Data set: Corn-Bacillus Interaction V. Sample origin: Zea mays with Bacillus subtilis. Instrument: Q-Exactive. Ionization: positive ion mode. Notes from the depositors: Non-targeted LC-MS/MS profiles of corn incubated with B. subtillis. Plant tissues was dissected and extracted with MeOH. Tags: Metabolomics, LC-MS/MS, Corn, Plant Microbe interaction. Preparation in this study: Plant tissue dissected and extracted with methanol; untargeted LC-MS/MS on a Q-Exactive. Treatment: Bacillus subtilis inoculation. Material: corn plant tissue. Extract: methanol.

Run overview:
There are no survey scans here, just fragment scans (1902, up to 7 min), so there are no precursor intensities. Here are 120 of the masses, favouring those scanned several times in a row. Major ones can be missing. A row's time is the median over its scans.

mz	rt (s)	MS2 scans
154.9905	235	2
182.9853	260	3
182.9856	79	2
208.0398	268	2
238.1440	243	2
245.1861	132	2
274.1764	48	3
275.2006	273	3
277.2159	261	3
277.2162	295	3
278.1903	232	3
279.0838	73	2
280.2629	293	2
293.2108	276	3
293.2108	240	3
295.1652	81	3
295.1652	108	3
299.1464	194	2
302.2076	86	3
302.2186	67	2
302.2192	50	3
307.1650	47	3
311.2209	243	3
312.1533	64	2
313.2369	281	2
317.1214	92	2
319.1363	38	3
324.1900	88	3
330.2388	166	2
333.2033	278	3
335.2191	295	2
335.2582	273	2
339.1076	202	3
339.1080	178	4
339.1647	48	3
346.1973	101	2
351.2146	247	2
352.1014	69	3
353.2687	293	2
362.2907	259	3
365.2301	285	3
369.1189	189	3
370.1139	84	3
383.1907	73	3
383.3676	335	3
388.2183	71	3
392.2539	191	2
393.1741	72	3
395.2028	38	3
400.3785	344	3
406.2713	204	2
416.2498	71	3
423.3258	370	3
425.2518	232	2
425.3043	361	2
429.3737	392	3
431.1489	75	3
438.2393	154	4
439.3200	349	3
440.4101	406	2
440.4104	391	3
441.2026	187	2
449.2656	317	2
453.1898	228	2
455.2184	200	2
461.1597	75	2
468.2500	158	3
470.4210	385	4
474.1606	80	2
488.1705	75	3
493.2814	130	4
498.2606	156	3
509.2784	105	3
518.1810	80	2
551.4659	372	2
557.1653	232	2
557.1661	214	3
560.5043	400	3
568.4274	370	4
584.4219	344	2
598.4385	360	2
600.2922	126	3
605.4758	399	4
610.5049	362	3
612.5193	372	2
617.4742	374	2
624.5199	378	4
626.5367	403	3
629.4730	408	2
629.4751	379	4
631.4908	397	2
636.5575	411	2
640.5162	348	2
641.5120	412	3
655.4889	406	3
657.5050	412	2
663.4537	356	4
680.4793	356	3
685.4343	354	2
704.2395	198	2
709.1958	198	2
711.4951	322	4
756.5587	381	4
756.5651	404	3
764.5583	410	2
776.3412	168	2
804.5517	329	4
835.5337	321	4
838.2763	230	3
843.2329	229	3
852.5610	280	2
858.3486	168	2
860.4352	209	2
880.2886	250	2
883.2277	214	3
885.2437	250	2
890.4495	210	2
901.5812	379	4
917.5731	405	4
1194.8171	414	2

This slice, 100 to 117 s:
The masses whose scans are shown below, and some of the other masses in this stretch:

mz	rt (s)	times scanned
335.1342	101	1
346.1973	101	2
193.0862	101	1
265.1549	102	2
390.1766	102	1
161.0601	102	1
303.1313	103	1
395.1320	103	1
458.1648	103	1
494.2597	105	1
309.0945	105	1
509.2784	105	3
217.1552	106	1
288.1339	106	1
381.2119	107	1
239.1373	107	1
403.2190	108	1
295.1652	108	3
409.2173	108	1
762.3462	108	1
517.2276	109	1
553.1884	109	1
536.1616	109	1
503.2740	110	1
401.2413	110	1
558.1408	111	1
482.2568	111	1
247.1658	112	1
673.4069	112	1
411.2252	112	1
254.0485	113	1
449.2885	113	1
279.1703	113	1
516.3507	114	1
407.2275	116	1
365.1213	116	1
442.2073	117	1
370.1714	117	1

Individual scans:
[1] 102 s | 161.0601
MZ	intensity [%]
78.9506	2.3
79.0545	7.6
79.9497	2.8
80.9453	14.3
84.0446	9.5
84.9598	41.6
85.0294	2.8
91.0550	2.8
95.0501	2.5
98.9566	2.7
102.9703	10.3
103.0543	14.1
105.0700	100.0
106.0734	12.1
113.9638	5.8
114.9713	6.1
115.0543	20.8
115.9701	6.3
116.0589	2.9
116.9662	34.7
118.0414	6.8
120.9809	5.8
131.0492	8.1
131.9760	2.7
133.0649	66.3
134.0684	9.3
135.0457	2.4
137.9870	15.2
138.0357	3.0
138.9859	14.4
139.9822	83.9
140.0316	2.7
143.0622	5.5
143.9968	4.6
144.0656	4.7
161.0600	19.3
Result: The ion is C10H9O2+. May be an in-source fragment. Some main peaks are unassigned, so the spectrum may be mixed.

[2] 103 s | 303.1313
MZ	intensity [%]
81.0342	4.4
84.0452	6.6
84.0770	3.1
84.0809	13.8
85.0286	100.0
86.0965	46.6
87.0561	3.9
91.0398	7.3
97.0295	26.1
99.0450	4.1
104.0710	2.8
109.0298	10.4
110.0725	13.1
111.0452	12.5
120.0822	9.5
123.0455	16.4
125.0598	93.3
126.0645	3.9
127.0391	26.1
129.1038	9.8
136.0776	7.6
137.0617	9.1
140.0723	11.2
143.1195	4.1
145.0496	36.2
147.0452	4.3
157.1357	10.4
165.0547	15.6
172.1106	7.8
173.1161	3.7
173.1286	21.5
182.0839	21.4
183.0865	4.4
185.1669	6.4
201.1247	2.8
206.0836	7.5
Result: By mass alone: 91.0398 C3H7O3+, 86.0965 C5H12N+, 85.0286 C4H5O2+, 84.0809 C5H10N+, 84.0452 C4H6NO+.

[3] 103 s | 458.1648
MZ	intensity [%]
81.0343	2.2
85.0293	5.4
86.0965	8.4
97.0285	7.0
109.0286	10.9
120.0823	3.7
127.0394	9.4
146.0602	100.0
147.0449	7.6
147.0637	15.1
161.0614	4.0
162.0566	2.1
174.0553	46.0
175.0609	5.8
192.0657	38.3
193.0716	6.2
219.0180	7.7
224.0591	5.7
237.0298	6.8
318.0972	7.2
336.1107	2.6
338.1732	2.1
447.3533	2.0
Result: Tentative composition C20H28NO11+. (p = 0.66).
Annotated peaks:
85.0293 = C4H5O2+
86.0965 = C5H12N+
97.0285 = C5H5O2+
109.0286 = C6H5O2+
127.0394 = C6H7O3+
146.0602 = C9H8NO+
147.0449 = C9H7O2+
174.0553 = C10H8NO2+
192.0657 = C10H10NO3+

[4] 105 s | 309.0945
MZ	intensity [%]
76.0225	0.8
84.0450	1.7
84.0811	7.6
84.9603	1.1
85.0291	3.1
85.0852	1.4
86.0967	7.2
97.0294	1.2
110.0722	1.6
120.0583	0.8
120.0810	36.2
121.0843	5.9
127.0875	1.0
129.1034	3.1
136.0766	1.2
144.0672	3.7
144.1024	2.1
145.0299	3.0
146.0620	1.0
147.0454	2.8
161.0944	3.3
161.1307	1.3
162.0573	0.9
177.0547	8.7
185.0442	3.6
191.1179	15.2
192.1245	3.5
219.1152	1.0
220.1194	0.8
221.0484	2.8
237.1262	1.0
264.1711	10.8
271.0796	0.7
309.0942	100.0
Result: By mass alone: 144.1024 C7H14NO2+, 120.0810 C8H10N+, 86.0967 C5H12N+, 85.0291 C4H5O2+, 84.0811 C5H10N+.

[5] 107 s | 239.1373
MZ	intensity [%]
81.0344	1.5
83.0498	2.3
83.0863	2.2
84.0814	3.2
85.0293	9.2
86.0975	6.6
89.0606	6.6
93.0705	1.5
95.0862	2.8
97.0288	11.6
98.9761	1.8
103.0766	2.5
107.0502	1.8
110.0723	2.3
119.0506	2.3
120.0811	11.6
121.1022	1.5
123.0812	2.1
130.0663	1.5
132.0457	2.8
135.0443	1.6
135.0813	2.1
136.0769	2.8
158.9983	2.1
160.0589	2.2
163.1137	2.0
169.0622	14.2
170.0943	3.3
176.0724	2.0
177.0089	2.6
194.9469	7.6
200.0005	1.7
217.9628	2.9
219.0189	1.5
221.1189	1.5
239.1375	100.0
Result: C10H20N2NaO3+; most likely C10H20N2O3 as [M+Na]+. No structure assigned. This ion alone may not settle the call. (p = 0.72).
Annotated peaks:
81.0344 = C5H5O+
83.0498 = C5H7O+ (loss of C5H13N2NaO2)
83.0863 = C6H11+ (loss of C4H9N2NaO3)
84.0814 = C5H10N+ (loss of C5H10NNaO3)
85.0293 = C4H5O2+ (loss of C6H15N2NaO)
86.0975 = C5H12N+ (loss of C5H8NNaO3)
89.0606 = C4H9O2+ (loss of C6H11N2NaO)
93.0705 = C7H9+
95.0862 = C7H11+ (loss of C3H9N2NaO3)
97.0288 = C5H5O2+
120.0811 = C8H10N+
121.1022 = C9H13+
123.0812 = C8H11O+
135.0813 = C9H11O+
239.1375 = C10H20N2NaO3+ precursor

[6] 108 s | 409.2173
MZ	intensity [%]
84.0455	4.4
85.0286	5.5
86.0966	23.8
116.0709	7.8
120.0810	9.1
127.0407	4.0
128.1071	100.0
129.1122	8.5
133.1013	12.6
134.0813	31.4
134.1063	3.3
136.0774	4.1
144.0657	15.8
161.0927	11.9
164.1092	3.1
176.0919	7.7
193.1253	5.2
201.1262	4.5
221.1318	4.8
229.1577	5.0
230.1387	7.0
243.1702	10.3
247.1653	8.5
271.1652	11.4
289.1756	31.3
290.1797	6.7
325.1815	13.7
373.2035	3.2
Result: By mass alone: 144.0657 C6H10NO3+, 134.0813 C5H12NO3+, 133.1013 C10H13+, 120.0810 C8H10N+, 116.0709 C5H10NO2+, 86.0966 C5H12N+, 85.0286 C4H5O2+. Ranked ion formulas (unconfirmed): C17H33N2O9+, score 0.25.

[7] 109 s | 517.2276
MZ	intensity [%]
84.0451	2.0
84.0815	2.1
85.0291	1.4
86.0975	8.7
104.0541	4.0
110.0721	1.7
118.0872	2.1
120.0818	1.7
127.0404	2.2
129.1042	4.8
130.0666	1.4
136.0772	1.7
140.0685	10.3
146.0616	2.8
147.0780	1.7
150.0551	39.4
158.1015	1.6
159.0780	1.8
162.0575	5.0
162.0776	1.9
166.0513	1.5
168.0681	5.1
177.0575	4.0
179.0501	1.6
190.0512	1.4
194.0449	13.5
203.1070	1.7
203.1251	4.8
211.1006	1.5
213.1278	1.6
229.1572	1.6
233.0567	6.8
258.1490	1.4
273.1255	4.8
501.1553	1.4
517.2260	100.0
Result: By mass alone: 118.0872 C5H12NO2+, 84.0815 C5H10N+, 84.0451 C4H6NO+.

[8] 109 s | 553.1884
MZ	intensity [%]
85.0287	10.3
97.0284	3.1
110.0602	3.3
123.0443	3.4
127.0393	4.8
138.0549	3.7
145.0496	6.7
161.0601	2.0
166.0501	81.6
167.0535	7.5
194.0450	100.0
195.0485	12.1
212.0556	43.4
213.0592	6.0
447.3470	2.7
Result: [M+NH4]+ of C21H29NO15; a weak lead is DIBOA dihexose, COc1ccc2c(c1)OC(OC1OC(CO)C(O)C(OC3OC(CO)C(O)C(O)C3O)C1O)C(=O)N2O or something close to it. (p = 0.53). Likely class: Benzoxazines.
Annotated peaks:
85.0287 = C4H5O2+
127.0393 = C6H7O3+
145.0496 = C6H9O4+
166.0501 = C8H8NO3+
194.0450 = C9H8NO4+
212.0556 = C9H10NO5+
Chance of each structure for C21H29NO15 [M+NH4]+:
DIBOA dihexose, COc1ccc2c(c1)OC(OC1OC(CO)C(O)C(OC3OC(CO)C(O)C(O)C3O)C1O)C(=O)N2O, p=0.26
COc1ccc2c(c1)OC(OC1OC(CO)C(O)C(O)C1O)C(=O)N2OC1OC(CO)C(O)C(O)C1O, p=0.13
COc1ccc2c(c1)OC(OC1OC(COC3OC(CO)C(O)C(O)C3O)C(O)C(O)C1O)C(=O)N2O (in silico), p=0.05
COc1ccc2c(c1)OC(OC1OC(CO)C(OC3OC(CO)C(O)C(O)C3O)C(O)C1O)C(=O)N2O (in silico), p=0.03
DIMBOA + O-Hex-Hex, COc1ccc2c(c1)OC(OC1OC(CO)C(O)C(O)C1OC1OC(CO)C(O)C(O)C1O)C(=O)N2O (in silico), p=0.03
something else, p=0.50

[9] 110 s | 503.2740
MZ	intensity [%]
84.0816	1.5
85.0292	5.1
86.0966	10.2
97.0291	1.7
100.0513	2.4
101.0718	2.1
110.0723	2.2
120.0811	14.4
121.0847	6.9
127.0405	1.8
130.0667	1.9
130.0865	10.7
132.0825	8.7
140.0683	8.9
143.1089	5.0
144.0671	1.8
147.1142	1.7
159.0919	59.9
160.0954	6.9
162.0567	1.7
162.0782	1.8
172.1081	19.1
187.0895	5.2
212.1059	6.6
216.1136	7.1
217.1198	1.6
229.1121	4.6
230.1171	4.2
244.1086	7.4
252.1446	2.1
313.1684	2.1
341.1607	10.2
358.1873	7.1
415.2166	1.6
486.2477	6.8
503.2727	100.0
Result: Neutral losses: NH3 to 486.2477. By mass alone: 159.0919 C10H11N2+, 130.0865 C6H12NO2+, 120.0811 C8H10N+, 86.0966 C5H12N+, 85.0292 C4H5O2+.

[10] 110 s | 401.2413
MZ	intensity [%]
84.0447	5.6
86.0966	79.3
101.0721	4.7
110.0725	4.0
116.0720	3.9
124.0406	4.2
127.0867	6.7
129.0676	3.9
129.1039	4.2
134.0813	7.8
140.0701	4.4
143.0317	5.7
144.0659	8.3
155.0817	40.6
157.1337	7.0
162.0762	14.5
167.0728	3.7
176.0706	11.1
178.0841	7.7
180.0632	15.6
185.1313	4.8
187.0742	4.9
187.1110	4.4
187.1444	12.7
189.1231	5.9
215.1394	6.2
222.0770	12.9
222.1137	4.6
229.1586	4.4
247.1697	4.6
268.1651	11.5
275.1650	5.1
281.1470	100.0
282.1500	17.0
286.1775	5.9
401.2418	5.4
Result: By mass alone: 144.0659 C6H10NO3+, 134.0813 C5H12NO3+, 86.0966 C5H12N+, 84.0447 C4H6NO+.

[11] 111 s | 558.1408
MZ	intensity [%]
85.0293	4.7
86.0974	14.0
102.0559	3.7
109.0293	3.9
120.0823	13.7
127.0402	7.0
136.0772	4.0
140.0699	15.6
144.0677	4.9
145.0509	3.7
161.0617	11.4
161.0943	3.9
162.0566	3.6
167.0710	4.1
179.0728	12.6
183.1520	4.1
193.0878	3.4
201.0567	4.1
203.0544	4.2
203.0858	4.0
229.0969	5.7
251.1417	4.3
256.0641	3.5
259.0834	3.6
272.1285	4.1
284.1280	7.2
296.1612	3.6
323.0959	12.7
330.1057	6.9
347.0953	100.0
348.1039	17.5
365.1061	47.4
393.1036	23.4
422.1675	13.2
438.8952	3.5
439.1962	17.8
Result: Appears at about the same time as scan 8, and the two masses fit one molecule, C21H29NO15, as [M+NH4]+ there and [M+Na]+ here. The ion is then C21H29NNaO15+.
Annotated peaks:
85.0293 = C4H5O2+
86.0974 = C5H12N+
140.0699 = C7H10NO2+
167.0710 = C9H11O3+
179.0728 = C13H9N+•
203.0544 = C8H11O6+
203.0858 = C16H11+
251.1417 = C16H20NaO+
272.1285 = C16H18NO3+
284.1280 = C17H18NO3+
347.0953 = C12H20NaO10+
348.1039 = C15H19NNaO7+
393.1036 = C15H21O12+ (loss of C6H8NNaO3)
422.1675 = C17H28NO11+ (loss of C4HNaO4)
Chance of each structure for C21H29NO15 [M+Na]+:
COc1ccc2c(c1)OC(OC1OC(COC3OC(CO)C(O)C(O)C3O)C(O)C(O)C1O)C(=O)N2O (in silico), p=0.07
COc1ccc2c(c1)OC(OC1OC(CO)C(OC3OC(CO)C(O)C(O)C3O)C(O)C1O)C(=O)N2O (in silico), p=0.05
DIBOA dihexose, COc1ccc2c(c1)OC(OC1OC(CO)C(O)C(OC3OC(CO)C(O)C(O)C3O)C1O)C(=O)N2O, p=0.03
something else, p=0.85

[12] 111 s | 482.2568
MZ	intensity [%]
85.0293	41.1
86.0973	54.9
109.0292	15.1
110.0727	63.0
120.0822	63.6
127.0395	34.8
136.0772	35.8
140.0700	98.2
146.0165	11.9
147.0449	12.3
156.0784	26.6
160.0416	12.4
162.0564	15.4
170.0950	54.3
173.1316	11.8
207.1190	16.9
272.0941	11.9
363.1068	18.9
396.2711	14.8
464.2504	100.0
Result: By mass alone: 127.0395 C6H7O3+, 109.0292 C6H5O2+, 86.0973 C5H12N+, 85.0293 C4H5O2+.

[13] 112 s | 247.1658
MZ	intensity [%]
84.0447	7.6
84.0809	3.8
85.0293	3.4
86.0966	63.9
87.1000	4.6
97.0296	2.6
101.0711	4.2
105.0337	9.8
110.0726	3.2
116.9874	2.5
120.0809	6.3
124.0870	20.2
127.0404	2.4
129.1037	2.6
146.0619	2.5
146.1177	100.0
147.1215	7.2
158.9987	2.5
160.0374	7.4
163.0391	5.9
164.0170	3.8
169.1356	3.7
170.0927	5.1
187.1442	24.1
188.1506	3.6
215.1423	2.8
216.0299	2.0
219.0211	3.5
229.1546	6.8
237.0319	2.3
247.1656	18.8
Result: Tentative composition C11H23N2O4+. (p = 0.59). Likely class: Carboxylic acids and derivatives.
Annotated peaks:
84.0447 = C4H6NO+ (loss of C7H17NO3)
86.0966 = C5H12N+ (loss of C6H11NO4)
101.0711 = C4H9N2O+ (loss of C7H14O3)
105.0337 = C7H5O+
120.0809 = C8H10N+
146.1177 = C7H16NO2+ (loss of C4H7NO2)
187.1442 = C9H19N2O2+ (loss of C2H4O2)
229.1546 = C11H21N2O3+ (loss of H2O)
247.1656 = C11H23N2O4+ precursor

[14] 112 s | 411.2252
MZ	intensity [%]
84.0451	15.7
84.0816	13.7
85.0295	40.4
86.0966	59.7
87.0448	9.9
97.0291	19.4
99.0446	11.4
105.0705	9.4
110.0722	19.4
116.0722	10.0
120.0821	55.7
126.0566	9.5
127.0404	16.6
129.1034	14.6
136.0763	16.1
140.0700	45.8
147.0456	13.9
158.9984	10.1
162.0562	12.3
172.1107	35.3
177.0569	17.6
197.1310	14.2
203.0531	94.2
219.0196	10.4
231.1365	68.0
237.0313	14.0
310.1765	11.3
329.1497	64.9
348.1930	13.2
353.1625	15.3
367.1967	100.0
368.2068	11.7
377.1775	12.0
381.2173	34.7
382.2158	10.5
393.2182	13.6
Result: By mass alone: 136.0763 C8H10NO+, 105.0705 C8H9+, 99.0446 C5H7O2+, 97.0291 C5H5O2+, 87.0448 C4H7O2+, 86.0966 C5H12N+, 84.0816 C5H10N+, 84.0451 C4H6NO+.

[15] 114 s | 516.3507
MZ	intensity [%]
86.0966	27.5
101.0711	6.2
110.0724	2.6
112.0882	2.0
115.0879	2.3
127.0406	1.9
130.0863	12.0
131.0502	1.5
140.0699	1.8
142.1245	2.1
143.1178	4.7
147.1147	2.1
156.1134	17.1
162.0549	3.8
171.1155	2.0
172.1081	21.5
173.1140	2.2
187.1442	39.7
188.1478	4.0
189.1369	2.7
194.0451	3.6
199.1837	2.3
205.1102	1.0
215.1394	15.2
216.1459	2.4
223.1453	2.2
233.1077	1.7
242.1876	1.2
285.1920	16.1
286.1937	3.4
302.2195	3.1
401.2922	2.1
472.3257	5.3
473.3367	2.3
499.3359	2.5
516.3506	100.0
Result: C23H46N7O6+; most likely C23H45N7O6 as [M+H]+. No structure assigned. (p = 0.81).
Annotated peaks:
86.0966 = C5H12N+
101.0711 = C4H9N2O+
130.0863 = C6H12NO2+
140.0699 = C7H10NO2+
143.1178 = C7H15N2O+
156.1134 = C7H14N3O+
162.0549 = C9H8NO2+
172.1081 = C7H14N3O2+
187.1442 = C9H19N2O2+
215.1394 = C10H19N2O3+
216.1459 = C8H18N5O2+
223.1453 = C12H19N2O2+
233.1077 = C16H13N2+
285.1920 = C13H25N4O3+
302.2195 = C13H28N5O3+
472.3257 = C21H42N7O5+ (loss of C2H4O)
516.3506 = C23H46N7O6+ precursor

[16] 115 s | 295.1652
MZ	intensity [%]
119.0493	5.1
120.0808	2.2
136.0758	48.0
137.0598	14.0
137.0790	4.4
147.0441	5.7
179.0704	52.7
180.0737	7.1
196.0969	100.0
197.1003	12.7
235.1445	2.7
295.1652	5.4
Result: C15H23N2O4+; most likely C15H22N2O4 as [M+H]+. No structure assigned. (p = 0.97).
Annotated peaks:
119.0493 = C8H7O+ (loss of C7H16N2O3)
136.0758 = C8H10NO+ (loss of C7H13NO3)
137.0598 = C8H9O2+ (loss of C7H14N2O2)
147.0441 = C9H7O2+ (loss of C6H16N2O2)
179.0704 = C10H11O3+ (loss of C5H12N2O)
196.0969 = C10H14NO3+ (loss of C5H9NO)
295.1652 = C15H23N2O4+ precursor
Chance of each structure for C15H22N2O4 [M+H]+:
COC(=O)C(Cc1ccc(O)cc1)NC(=O)C(N)C(C)C, p=0.18
something else, p=0.82

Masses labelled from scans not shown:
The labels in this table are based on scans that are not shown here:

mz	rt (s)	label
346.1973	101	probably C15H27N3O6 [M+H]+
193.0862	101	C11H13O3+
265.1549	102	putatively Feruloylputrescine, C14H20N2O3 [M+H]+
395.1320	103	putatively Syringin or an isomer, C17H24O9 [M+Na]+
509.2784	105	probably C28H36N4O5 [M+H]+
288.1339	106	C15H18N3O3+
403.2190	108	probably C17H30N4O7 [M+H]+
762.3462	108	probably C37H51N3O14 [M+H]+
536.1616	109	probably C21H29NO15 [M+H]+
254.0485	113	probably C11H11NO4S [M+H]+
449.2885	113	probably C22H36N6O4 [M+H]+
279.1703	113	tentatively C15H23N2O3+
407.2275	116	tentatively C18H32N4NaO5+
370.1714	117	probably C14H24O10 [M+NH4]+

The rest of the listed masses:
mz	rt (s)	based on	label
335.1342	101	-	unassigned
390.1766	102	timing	probably [M+NH4]+ of the molecule that gives 395.1320 (putatively Syringin or an isomer)
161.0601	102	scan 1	probably C10H9O2+ (the spectrum may be mixed)
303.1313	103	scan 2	unassigned
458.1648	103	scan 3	tentatively C20H28NO11+
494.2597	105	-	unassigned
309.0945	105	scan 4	unassigned
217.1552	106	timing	probably [M+H]+ of the molecule that gives 239.1373 (C10H20N2O3)
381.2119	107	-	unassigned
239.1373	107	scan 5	probably C10H20N2O3 [M+Na]+
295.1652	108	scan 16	probably C15H22N2O4 [M+H]+
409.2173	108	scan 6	unassigned
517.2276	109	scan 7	unassigned
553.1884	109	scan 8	tentatively DIBOA dihexose or an isomer, C21H29NO15 [M+NH4]+
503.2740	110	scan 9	unassigned
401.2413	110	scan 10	unassigned
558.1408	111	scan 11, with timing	probably [M+Na]+ of the molecule that gives 553.1884 (tentatively DIBOA dihexose or an isomer)
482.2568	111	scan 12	unassigned
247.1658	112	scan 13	tentatively C11H23N2O4+
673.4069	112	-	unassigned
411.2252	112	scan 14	unassigned
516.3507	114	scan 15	probably C23H45N7O6 [M+H]+
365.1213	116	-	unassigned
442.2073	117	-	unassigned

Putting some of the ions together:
- At 103 s, 2 masses probably come from one molecule, putatively Syringin or an isomer (C17H24O9): 395.1320 [M+Na]+ and 390.1766 [M+NH4]+.
- At 107 s, 2 masses probably come from one molecule, C10H20N2O3: 239.1373 [M+Na]+ and 217.1552 [M+H]+.
- At 109 s, 2 masses probably come from one molecule, tentatively DIBOA dihexose or an isomer (C21H29NO15): 553.1884 [M+NH4]+ and 558.1408 [M+Na]+.